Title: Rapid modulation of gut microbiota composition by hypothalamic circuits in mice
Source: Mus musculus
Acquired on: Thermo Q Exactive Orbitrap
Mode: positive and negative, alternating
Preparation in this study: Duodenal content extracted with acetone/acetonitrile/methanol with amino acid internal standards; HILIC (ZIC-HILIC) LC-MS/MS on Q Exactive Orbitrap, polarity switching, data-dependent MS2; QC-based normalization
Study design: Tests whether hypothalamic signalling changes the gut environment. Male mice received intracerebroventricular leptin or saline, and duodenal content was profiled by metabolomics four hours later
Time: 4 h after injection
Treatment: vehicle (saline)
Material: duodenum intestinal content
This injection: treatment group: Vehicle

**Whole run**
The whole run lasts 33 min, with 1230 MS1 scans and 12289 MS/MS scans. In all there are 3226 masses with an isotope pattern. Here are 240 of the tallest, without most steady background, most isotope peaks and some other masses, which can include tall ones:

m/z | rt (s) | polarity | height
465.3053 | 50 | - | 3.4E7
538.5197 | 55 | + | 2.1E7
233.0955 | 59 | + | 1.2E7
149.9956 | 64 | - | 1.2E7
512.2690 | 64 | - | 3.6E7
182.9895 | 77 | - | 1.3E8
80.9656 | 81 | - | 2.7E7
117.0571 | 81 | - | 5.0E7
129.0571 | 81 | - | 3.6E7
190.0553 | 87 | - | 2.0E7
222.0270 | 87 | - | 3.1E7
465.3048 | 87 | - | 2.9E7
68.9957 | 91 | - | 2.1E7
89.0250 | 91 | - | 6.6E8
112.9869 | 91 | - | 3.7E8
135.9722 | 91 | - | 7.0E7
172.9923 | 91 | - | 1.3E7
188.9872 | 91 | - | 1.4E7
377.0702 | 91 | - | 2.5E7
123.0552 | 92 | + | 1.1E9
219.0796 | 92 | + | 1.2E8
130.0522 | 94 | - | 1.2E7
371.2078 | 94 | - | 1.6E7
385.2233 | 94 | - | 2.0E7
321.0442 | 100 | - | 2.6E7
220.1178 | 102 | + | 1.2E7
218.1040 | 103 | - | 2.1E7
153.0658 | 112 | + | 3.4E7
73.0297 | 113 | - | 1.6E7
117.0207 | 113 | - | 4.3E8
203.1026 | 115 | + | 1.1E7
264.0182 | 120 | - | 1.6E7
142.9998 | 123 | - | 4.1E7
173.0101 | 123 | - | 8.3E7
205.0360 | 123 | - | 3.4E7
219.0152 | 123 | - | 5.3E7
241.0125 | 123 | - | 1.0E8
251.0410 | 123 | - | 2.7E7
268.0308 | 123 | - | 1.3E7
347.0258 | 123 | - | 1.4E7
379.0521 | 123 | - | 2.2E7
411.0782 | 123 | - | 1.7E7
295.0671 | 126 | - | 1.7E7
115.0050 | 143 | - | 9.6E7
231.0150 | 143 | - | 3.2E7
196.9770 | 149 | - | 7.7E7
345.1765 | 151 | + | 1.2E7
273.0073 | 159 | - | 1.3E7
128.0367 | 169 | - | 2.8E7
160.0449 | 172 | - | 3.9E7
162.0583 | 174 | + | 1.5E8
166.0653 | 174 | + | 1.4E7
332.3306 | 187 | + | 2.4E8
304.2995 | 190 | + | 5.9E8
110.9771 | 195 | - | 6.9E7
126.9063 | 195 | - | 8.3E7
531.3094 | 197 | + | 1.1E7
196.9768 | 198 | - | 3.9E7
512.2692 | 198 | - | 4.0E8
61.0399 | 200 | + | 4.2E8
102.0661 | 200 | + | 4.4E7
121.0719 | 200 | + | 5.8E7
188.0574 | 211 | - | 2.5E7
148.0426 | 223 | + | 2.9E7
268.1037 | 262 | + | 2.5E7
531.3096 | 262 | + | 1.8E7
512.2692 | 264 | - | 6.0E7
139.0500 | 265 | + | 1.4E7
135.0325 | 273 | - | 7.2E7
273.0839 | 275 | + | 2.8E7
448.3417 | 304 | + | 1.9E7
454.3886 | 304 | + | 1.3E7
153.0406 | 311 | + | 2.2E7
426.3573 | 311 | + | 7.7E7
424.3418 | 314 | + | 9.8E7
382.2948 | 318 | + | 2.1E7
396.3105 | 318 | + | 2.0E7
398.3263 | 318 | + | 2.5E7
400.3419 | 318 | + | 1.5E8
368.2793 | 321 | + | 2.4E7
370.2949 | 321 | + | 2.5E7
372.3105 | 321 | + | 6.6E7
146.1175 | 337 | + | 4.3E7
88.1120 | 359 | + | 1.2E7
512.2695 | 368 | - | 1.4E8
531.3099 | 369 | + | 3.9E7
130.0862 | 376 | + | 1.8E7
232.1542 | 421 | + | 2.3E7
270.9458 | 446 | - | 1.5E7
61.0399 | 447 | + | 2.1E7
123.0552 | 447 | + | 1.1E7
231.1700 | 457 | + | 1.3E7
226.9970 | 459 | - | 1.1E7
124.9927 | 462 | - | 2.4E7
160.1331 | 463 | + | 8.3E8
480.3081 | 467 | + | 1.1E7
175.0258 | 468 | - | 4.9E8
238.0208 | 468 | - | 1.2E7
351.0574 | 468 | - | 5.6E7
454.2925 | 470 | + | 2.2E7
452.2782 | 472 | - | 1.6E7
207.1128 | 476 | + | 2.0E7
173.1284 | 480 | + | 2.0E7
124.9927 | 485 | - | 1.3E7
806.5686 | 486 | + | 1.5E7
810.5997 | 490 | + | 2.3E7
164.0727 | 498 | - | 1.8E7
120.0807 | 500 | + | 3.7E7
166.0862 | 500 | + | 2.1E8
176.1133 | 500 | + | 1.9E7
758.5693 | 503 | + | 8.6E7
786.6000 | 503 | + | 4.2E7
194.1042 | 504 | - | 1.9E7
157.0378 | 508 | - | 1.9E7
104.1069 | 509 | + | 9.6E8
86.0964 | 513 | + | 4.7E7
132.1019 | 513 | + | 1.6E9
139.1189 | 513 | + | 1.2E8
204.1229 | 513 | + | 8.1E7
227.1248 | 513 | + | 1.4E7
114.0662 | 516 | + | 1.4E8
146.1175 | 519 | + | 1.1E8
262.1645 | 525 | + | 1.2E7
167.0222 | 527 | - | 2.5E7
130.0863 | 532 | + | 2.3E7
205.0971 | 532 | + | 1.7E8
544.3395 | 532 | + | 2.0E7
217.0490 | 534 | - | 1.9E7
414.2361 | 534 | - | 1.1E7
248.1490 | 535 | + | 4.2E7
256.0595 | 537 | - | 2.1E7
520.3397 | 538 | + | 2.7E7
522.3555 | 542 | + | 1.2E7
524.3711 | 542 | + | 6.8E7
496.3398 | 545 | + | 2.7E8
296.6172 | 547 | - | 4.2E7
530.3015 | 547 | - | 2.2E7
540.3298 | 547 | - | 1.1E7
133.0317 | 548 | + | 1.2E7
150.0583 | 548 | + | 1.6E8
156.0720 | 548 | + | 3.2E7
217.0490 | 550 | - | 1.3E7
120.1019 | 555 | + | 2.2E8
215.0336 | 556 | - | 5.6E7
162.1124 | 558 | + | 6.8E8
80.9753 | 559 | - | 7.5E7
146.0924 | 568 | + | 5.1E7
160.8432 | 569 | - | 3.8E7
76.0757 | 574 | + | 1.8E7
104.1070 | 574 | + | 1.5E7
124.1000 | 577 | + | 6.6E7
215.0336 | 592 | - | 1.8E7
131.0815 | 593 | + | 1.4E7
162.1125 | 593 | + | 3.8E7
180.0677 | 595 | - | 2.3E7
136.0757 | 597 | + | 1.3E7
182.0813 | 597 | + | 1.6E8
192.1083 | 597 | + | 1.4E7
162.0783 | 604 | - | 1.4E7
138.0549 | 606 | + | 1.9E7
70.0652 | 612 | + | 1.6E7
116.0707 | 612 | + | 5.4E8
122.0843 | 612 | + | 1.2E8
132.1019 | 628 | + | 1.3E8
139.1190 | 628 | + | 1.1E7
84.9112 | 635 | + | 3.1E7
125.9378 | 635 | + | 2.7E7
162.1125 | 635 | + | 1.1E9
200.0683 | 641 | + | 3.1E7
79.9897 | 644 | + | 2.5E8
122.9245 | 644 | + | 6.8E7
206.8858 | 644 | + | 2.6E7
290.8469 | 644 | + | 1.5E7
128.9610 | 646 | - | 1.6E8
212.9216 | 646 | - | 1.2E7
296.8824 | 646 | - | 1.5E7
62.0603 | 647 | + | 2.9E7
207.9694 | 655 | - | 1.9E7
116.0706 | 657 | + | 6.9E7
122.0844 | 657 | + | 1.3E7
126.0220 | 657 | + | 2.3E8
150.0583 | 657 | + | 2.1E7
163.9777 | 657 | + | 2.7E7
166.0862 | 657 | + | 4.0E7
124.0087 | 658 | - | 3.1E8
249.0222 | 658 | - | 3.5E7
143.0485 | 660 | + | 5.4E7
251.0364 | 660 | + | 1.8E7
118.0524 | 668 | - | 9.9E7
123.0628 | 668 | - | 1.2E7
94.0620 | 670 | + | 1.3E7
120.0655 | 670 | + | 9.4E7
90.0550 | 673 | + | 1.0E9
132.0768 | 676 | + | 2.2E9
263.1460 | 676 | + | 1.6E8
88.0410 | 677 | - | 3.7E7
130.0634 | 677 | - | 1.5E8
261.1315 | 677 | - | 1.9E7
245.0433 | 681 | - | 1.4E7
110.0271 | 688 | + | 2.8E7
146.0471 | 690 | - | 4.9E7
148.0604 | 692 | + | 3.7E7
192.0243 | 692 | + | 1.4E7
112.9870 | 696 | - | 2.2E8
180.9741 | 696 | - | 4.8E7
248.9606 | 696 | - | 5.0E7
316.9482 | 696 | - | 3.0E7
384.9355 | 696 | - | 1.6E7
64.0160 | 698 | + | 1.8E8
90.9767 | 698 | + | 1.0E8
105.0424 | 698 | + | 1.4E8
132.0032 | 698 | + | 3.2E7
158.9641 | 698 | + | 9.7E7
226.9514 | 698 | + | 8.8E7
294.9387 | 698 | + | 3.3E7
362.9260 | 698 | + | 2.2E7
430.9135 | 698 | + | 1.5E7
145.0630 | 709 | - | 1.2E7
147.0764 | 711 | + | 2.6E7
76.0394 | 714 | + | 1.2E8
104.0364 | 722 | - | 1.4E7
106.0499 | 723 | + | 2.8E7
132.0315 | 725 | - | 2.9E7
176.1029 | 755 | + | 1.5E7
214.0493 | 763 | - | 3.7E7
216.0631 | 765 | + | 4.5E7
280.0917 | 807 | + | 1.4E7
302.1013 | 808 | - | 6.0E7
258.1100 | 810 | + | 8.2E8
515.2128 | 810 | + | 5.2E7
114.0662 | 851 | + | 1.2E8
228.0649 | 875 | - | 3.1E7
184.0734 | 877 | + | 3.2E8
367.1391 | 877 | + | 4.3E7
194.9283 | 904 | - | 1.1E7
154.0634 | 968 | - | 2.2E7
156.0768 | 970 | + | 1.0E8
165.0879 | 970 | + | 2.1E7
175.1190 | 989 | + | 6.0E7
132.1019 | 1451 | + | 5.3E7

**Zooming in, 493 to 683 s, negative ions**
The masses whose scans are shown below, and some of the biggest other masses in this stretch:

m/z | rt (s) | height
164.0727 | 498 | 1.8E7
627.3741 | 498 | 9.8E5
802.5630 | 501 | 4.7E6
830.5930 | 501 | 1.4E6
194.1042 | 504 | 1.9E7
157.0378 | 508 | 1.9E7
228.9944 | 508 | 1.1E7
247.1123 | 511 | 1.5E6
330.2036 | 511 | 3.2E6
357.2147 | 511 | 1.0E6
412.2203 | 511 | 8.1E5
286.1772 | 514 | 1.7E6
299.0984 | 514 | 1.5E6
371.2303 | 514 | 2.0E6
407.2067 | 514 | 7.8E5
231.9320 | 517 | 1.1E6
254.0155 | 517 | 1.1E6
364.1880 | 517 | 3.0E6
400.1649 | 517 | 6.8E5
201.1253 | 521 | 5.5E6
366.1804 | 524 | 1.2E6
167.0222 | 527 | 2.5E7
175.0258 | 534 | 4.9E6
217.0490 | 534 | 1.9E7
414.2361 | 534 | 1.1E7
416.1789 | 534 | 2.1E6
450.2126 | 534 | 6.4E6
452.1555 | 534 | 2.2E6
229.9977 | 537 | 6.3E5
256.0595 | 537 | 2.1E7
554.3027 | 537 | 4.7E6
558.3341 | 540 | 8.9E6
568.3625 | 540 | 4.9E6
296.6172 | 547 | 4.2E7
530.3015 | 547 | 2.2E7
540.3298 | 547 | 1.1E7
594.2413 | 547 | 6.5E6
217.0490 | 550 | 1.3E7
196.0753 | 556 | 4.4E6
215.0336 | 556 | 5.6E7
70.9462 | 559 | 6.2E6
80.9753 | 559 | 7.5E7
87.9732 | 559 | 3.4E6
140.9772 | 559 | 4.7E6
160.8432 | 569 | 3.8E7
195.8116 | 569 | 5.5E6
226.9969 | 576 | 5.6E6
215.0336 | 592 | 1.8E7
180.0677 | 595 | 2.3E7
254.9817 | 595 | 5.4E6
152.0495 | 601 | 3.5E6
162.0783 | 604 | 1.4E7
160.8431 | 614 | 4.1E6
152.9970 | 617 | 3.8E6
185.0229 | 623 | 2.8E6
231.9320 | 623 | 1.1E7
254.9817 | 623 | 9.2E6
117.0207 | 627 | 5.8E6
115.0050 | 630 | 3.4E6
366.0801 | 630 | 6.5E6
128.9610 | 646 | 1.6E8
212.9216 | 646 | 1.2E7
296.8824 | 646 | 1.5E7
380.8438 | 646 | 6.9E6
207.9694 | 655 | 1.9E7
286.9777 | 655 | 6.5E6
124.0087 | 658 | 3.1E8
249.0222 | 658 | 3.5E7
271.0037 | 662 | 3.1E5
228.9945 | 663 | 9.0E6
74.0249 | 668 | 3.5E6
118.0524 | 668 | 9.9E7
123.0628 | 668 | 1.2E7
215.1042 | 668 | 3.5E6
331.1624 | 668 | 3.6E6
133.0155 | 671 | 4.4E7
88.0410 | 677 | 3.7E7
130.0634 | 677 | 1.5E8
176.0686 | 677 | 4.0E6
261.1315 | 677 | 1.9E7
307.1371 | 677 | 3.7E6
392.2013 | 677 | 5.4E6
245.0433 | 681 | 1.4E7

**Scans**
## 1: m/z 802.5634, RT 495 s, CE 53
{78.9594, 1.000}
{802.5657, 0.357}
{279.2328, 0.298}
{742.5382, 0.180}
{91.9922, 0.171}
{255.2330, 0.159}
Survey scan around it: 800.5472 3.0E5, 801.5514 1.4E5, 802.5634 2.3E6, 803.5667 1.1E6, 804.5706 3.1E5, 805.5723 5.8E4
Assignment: C43H81NO10P-; most likely C42H80NO8P as [M+HCOO]-. No structure assigned. Class: Glycerophospholipids.
Peak formulas, by exact mass: 78.9594: O3P- | 255.2330: C16H31O2- | 279.2328: C18H31O2- | 742.5382: C41H77NO8P- loss of C2H4O2 | 802.5657: precursor

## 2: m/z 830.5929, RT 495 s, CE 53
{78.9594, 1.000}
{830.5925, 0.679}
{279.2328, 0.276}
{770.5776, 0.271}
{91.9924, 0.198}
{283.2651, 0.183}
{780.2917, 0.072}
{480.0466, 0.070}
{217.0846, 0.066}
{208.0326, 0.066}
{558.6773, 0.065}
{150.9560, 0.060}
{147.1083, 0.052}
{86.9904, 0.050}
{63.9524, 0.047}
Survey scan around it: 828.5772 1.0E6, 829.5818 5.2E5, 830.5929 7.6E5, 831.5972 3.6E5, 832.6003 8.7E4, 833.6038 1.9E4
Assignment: A weak lead: PC 36:2, C44H84NO8P, [M+HCOO]-.
Peak formulas, by exact mass: 78.9594: O3P- | 217.0846: C6H18O6P- | 279.2328: C18H31O2- | 283.2651: C18H35O2- | 830.5925: precursor

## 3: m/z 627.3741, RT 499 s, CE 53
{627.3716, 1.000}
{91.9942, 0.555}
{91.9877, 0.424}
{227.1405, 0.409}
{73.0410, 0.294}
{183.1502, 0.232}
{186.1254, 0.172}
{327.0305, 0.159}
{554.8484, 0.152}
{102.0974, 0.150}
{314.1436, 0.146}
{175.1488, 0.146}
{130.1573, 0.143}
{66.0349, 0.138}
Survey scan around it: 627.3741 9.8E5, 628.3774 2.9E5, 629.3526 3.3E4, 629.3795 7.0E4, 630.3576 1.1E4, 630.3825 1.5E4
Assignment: Fragments with one fitting formula: 73.0410 C2H5N2O-, 66.0349 C4H4N-. Formula: undetermined. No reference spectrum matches.

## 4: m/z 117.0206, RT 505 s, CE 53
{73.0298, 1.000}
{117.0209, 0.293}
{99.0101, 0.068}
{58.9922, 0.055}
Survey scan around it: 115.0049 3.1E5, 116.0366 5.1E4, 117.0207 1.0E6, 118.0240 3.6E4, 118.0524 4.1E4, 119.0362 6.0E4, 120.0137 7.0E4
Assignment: Best ion formula, uncertain: C5HN4-. Another ion of the same compound would help confirm this.

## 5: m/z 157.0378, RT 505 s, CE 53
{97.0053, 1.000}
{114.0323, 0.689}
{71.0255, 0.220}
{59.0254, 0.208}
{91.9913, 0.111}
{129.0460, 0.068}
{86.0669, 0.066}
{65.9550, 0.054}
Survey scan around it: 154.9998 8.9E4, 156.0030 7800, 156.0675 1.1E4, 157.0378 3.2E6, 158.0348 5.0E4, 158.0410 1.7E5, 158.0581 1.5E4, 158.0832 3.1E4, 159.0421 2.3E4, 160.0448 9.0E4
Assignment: Precursor loses HNCO to 114.0323. Fragments with one fitting formula: 71.0255 C2H3N2O-. Formula: undetermined. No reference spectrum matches.

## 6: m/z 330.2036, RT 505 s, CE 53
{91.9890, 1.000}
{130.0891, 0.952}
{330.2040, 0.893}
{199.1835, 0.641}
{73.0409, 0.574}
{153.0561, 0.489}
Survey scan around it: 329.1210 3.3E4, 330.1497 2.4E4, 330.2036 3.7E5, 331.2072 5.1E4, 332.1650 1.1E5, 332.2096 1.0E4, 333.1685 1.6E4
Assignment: The ion is C15H28N3O5-. This scan alone may not settle the call.

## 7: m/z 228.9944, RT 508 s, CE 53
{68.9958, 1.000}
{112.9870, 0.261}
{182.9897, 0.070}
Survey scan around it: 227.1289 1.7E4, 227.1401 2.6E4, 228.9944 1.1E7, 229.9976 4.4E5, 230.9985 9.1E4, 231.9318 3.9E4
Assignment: Best ion formula, uncertain: C4H3F6O4-.
Peak formulas, by exact mass: 68.9958: CF3- | 182.9897: C3HF6O2- loss of CH2O2

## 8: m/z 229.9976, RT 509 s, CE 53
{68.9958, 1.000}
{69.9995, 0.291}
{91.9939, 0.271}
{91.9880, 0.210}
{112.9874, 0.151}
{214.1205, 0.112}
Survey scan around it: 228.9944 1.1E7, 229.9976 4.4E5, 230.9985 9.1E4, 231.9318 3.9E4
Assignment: The ion is C4H3F6O4-. What was isolated is the M+1 isotope of that ion.

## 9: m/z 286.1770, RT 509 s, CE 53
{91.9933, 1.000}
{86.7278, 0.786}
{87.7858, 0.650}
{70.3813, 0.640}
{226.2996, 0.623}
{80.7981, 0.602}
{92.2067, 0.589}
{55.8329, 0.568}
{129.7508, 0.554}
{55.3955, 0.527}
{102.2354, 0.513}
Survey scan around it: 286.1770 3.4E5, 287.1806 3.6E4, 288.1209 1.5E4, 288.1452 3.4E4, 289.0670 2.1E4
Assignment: The ion is C13H24N3O4-. This scan alone may not settle the call. Some main peaks are unassigned, so the spectrum may be mixed.

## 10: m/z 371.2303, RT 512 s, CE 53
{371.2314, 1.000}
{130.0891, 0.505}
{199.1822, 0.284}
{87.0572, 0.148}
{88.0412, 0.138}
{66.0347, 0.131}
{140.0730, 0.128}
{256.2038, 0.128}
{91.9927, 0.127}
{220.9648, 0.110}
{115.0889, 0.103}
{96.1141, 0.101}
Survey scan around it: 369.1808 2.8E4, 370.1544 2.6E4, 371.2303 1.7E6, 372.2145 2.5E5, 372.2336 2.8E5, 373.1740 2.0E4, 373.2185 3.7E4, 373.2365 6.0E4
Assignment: C17H31N4O5-; most likely C17H32N4O5 as [M-H]-. No structure assigned.

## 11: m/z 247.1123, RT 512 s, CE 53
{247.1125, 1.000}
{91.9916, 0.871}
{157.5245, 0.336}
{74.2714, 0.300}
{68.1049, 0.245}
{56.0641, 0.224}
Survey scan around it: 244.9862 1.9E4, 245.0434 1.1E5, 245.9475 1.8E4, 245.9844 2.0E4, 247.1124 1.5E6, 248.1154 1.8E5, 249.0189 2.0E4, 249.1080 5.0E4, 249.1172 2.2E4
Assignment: The ion is C10H19N2O3S-. This scan alone may not settle the call.

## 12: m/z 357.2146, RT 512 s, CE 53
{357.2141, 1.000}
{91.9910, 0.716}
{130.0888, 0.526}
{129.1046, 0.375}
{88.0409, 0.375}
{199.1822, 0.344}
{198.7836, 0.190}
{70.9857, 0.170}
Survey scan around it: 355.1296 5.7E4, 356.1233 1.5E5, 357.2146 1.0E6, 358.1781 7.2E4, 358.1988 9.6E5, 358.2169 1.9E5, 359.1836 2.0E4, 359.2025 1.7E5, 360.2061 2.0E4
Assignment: C16H29N4O5-; most likely C16H30N4O5 as [M-H]-. No structure assigned.
Candidates for C16H30N4O5 [M-H]-, with the chance of each: Asn-Ile-Ile, CCC(C)C(NC(=O)C(NC(=O)C(N)CC(N)=O)C(C)CC)C(=O)O, p=0.07 | Asn-Leu-Leu, CC(C)CC(NC(=O)C(CC(C)C)NC(=O)C(N)CC(N)=O)C(=O)O, p=0.04 | something else, p=0.89
Peak formulas, by exact mass: 88.0409: C3H6NO2- | 199.1822: C11H23N2O- | 357.2141: precursor

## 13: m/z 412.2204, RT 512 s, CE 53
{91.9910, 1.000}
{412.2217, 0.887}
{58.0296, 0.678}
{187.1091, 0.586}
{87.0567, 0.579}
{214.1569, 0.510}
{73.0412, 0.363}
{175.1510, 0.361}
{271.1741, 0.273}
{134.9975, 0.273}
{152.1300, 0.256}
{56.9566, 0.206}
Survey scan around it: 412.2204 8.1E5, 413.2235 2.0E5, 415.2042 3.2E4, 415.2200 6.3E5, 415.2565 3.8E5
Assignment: Fragments with one fitting formula: 87.0567 C3H7N2O-, 73.0412 C2H5N2O-, 58.0296 C2H4NO-. Formula: undetermined. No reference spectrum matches.

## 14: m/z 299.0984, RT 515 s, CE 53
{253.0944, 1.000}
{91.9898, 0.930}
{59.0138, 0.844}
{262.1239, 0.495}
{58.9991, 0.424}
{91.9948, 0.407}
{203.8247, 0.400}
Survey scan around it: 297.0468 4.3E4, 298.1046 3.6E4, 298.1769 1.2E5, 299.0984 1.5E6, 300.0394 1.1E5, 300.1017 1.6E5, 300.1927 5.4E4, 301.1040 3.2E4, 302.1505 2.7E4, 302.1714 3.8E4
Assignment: Best ion formula, uncertain: C10H19O10-.

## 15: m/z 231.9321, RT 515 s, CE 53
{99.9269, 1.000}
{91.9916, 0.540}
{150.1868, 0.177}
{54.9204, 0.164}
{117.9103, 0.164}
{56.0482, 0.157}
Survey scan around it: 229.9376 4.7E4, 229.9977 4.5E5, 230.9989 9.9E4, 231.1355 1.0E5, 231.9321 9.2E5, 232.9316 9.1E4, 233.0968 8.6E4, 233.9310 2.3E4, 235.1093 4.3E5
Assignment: Reads as inorganic or metal-containing ion. This scan alone may not settle the call.

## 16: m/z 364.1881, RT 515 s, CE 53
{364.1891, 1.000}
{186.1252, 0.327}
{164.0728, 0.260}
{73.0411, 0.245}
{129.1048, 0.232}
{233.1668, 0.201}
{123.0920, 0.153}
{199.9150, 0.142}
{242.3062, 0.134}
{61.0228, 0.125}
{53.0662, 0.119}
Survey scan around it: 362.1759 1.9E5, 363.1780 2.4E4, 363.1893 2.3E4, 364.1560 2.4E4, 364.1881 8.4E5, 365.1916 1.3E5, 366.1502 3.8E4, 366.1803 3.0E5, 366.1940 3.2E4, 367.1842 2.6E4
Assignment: C18H26N3O5-; most likely C18H27N3O5 as [M-H]-. No structure assigned. Class: Polypeptides. This scan alone may not settle the call.
Candidates for C18H27N3O5 [M-H]-, with the chance of each: Ser-Leu-Phe, CC(C)CC(NC(=O)C(N)CO)C(=O)NC(Cc1ccccc1)C(=O)O, p=0.15 | Ser-Ile-Phe, CCC(C)C(NC(=O)C(N)CO)C(=O)NC(Cc1ccccc1)C(=O)O, p=0.07 | something else, p=0.78
Peak formulas, by exact mass: 73.0411: C2H5N2O- | 123.0920: C7H11N2- | 164.0728: C9H10NO2- | 186.1252: C8H16N3O2- | 233.1668: C14H21N2O- | 364.1891: precursor

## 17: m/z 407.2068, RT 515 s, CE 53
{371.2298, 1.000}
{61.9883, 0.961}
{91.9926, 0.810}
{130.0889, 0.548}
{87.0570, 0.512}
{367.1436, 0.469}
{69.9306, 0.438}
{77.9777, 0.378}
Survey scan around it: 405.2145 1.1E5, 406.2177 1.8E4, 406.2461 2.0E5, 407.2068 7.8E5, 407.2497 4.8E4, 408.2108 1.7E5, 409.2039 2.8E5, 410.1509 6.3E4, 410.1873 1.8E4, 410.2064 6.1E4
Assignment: Comes out with scan 10, and the two masses fit one molecule, C17H32N4O5, as [M-H]- there and [M+Cl]- here. The ion is then C17H32ClN4O5-.

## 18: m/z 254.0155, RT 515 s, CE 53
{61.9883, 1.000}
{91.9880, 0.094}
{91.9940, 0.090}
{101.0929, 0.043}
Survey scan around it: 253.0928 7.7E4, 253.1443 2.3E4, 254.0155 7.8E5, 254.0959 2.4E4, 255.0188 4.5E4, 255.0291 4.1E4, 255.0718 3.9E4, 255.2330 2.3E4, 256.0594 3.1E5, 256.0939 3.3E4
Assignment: Ranked ion formulas (unconfirmed): C7H12NO5S2-, score 0.14. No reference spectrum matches.

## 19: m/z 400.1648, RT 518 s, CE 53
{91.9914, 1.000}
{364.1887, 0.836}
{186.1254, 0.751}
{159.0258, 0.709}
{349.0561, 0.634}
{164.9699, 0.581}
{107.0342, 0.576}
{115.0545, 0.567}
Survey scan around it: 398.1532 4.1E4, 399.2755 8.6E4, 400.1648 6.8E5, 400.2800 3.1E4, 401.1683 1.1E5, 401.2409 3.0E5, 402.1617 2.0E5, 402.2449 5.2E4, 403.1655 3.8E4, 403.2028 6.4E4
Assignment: Appears at about the same time as scan 16, and the two masses fit one molecule, C18H27N3O5, as [M-H]- there and [M+Cl]- here. Tentatively Leu-Ser-Phe, CC(C)CC(N)C(=O)NC(CO)C(=O)NC(Cc1ccccc1)C(=O)O or a related isomer (C18H27N3O5, [M+Cl]-). Class: Polypeptides. Another ion of the same compound would help confirm this.
Peak formulas, by exact mass: 91.9914: C2H3ClNO- | 107.0342: C3H7O4- | 115.0545: C9H7- | 186.1254: C8H16N3O2- | 364.1887: C18H26N3O5- loss of HCl

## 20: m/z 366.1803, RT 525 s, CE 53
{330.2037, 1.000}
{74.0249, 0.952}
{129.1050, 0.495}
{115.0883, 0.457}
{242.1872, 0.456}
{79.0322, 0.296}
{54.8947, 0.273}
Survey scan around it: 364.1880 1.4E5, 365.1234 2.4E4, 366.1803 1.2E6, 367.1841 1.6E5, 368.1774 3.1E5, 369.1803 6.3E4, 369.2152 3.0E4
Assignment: C15H29ClN3O5-; most likely C15H29N3O5 as [M+Cl]-. No structure assigned.
Candidates for C15H29N3O5 [M+Cl]-, with the chance of each: Val-Leu-Thr, CC(C)CC(NC(=O)C(N)C(C)C)C(=O)NC(C(=O)O)C(C)O, p=0.11 | Val-Ile-Thr, CCC(C)C(NC(=O)C(N)C(C)C)C(=O)NC(C(=O)O)C(C)O, p=0.09 | something else, p=0.80
Peak formulas, by exact mass: 74.0249: C2H4NO2- | 79.0322: C3H8Cl- | 115.0883: C5H11N2O- | 242.1872: C12H24N3O2- | 330.2037: C15H28N3O5- loss of HCl

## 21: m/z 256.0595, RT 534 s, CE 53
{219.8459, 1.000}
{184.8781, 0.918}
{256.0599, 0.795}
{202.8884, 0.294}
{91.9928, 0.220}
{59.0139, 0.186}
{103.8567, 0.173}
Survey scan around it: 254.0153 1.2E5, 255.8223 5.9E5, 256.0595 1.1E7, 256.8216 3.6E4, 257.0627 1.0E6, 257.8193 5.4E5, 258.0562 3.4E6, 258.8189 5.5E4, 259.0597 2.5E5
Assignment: Reads as inorganic or metal-containing ion.

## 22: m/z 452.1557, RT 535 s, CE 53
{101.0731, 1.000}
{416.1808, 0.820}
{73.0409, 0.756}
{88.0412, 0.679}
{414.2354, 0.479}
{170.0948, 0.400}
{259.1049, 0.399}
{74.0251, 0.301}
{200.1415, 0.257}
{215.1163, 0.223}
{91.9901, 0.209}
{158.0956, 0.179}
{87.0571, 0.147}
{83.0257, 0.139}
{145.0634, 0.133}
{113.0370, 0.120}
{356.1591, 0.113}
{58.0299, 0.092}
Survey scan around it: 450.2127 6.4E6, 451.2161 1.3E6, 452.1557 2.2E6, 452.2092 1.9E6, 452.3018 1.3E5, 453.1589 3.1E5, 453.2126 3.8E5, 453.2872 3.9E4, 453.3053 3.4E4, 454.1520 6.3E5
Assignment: Fragments with one fitting formula: 74.0251 C2H4NO2-, 73.0409 C2H5N2O-, 58.0299 C2H4NO-. Formula: undetermined. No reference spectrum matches.

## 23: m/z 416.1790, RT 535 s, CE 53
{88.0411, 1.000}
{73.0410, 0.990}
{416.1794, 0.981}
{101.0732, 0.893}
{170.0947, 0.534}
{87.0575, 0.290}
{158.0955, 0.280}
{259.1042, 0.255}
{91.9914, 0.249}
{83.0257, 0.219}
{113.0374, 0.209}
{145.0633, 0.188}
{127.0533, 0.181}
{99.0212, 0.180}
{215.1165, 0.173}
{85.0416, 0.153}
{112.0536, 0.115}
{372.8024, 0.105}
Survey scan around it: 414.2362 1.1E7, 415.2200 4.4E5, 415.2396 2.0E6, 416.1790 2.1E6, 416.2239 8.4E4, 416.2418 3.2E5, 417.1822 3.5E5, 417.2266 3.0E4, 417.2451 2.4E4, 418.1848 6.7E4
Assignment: Fragments with one fitting formula: 73.0410 C2H5N2O-. Formula: undetermined. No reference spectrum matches.

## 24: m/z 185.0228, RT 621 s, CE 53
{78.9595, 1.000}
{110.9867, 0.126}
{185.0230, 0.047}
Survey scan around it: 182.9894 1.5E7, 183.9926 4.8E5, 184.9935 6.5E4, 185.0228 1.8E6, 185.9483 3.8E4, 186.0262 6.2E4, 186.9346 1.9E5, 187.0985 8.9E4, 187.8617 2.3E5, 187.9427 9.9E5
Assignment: The ion is C4H10O6P-. Class: Organic phosphoric acids and derivatives.
Peak formulas, by exact mass: 78.9595: O3P- | 185.0230: precursor

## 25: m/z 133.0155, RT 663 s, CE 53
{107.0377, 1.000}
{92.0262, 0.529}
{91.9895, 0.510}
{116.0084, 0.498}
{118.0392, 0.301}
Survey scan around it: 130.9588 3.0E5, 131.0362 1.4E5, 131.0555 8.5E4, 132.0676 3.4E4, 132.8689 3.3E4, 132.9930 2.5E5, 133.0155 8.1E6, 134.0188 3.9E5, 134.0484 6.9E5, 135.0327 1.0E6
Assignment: Best ion formula, uncertain: C5HN4O-. This scan alone may not settle the call. Some main peaks are unassigned, so the spectrum may be mixed.

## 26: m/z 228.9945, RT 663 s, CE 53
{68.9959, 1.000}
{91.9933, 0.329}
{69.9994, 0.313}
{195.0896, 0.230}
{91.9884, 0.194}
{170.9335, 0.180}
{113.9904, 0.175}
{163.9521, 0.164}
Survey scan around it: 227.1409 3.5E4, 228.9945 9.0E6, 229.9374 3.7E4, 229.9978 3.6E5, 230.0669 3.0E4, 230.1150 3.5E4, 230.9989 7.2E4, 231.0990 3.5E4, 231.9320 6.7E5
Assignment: The ion is C4H3F6O4-. This scan alone may not settle the call. Some main peaks are unassigned, so the spectrum may be mixed.

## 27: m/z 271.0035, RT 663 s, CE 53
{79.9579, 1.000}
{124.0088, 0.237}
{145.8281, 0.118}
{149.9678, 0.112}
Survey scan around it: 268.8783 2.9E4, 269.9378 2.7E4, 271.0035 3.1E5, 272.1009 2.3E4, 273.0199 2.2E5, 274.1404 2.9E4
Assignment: Reads as inorganic or metal-containing ion.

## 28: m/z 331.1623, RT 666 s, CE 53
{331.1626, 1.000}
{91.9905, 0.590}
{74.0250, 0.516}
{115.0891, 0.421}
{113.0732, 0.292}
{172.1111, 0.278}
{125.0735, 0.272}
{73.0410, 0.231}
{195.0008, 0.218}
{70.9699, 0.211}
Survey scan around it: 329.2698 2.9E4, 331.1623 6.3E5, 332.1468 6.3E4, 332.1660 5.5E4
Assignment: C13H23N4O6-; most likely C13H24N4O6 as [M-H]-. No structure assigned. Class: Polypeptides.
Peak formulas, by exact mass: 73.0410: C2H5N2O- | 74.0250: C2H4NO2- | 331.1626: precursor

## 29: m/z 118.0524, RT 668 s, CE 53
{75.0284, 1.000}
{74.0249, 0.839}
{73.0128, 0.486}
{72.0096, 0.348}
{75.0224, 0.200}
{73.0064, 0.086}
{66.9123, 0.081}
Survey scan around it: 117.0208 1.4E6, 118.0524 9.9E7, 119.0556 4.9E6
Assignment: Precursor loses C2H6O to 72.0096. Fragments with one fitting formula: 74.0249 C2H4NO2-, 72.0096 C2H2NO2-. Formula: undetermined. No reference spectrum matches.

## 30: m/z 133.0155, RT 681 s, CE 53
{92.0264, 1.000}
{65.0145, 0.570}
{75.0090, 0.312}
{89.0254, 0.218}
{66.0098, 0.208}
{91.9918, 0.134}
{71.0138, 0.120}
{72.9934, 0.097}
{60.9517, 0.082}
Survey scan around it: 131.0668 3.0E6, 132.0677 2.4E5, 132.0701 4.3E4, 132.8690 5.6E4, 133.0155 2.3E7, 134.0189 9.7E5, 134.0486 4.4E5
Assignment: Best ion formula, uncertain: C5HN4O-. Some main peaks are unassigned, so the spectrum may be mixed.

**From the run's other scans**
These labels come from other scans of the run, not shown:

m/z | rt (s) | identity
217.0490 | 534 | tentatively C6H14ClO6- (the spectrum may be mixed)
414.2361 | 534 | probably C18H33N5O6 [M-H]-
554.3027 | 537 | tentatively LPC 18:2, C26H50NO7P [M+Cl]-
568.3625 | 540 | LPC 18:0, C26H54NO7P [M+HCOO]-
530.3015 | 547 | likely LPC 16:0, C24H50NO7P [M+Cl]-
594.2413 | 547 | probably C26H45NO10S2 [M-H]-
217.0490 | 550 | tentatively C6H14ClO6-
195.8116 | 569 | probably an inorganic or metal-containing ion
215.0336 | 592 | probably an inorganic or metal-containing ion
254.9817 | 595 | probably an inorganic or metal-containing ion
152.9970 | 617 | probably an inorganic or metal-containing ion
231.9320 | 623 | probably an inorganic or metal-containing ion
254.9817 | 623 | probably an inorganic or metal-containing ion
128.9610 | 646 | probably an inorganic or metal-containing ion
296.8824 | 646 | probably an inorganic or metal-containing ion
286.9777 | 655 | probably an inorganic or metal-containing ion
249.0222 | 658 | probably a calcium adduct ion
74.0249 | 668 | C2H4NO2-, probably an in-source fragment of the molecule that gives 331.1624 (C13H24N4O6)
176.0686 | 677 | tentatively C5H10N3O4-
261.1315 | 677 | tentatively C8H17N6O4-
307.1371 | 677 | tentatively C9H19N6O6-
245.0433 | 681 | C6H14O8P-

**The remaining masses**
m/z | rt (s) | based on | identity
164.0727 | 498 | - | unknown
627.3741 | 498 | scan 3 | unknown
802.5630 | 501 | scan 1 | probably C42H80NO8P [M+HCOO]-
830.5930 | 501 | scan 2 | tentatively PC 36:2, C44H84NO8P [M+HCOO]-
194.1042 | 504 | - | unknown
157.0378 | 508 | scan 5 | unknown
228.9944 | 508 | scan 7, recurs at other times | tentatively C4H3F6O4- (perhaps background, or a peak's tail)
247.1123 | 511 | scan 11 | probably C10H19N2O3S-
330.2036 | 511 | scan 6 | probably C15H28N3O5-
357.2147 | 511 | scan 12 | probably C16H30N4O5 [M-H]-
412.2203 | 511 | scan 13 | unknown
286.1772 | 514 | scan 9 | probably C13H24N3O4- (the spectrum may be mixed)
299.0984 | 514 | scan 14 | tentatively C10H19O10-
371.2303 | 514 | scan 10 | probably C17H32N4O5 [M-H]-
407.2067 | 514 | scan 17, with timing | probably [M+Cl]- of the molecule that gives 371.2303 (C17H32N4O5)
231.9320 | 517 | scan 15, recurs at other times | probably an inorganic or metal-containing ion (perhaps background, or a peak's tail)
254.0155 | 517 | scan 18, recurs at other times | unknown (perhaps background, or a peak's tail)
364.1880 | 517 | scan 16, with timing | probably [M-H]- of the molecule that gives 400.1649 (tentatively Leu-Ser-Phe or an isomer)
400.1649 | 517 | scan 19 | tentatively Leu-Ser-Phe or an isomer, C18H27N3O5 [M+Cl]-
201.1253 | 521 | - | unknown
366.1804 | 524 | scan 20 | probably C15H29N3O5 [M+Cl]-
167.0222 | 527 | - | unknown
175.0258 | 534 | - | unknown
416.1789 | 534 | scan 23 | unknown
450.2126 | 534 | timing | probably [M+Cl]- of the molecule that gives 414.2361 (C18H33N5O6)
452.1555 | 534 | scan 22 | unknown
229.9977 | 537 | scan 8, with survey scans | probably an isotope peak of 226.9970
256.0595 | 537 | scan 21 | probably an inorganic or metal-containing ion
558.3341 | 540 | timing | probably [M+Cl]- of the molecule that gives 568.3625 (LPC 18:0)
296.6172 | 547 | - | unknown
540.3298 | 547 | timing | probably [M+HCOO]- of the molecule that gives 530.3015 (likely LPC 16:0)
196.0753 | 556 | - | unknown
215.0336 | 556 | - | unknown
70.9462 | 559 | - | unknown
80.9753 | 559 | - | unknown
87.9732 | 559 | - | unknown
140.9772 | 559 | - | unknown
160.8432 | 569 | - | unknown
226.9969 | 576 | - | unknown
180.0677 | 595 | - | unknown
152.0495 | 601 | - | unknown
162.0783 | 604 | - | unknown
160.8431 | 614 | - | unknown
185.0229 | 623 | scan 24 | C4H10O6P-
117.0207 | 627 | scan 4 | tentatively C5HN4-
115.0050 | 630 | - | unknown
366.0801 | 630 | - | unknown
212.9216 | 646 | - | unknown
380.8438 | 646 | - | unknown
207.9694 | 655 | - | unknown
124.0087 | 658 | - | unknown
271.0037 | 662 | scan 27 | probably an inorganic or metal-containing ion
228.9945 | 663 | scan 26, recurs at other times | probably C4H3F6O4- (the spectrum may be mixed) (perhaps background, or a peak's tail)
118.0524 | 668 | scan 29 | unknown
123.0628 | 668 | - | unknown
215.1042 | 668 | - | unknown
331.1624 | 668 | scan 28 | probably C13H24N4O6 [M-H]-
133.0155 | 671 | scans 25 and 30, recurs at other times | tentatively C5HN4O- (the spectrum may be mixed) (perhaps background, or a peak's tail)
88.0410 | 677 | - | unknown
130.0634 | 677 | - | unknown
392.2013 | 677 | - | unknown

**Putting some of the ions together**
- At 514 s, 2 masses probably come from one molecule, C17H32N4O5: 371.2303 [M-H]- and 407.2067 [M+Cl]-.
- At 517 s, 2 masses probably come from one molecule, tentatively Leu-Ser-Phe or an isomer (C18H27N3O5): 400.1649 [M+Cl]- and 364.1880 [M-H]-.
- At 534 s, 2 masses probably come from one molecule, C18H33N5O6: 414.2361 [M-H]- and 450.2126 [M+Cl]-.
- At 540 s, 2 masses probably come from one molecule, LPC 18:0 (C26H54NO7P): 568.3625 [M+HCOO]- and 558.3341 [M+Cl]-.
- At 547 s, 2 masses probably come from one molecule, likely LPC 16:0 (C24H50NO7P): 530.3015 [M+Cl]- and 540.3298 [M+HCOO]-.
- At 668 s, 2 masses probably come from one molecule, C13H24N4O6: 331.1624 [M-H]- and 74.0249 fragment.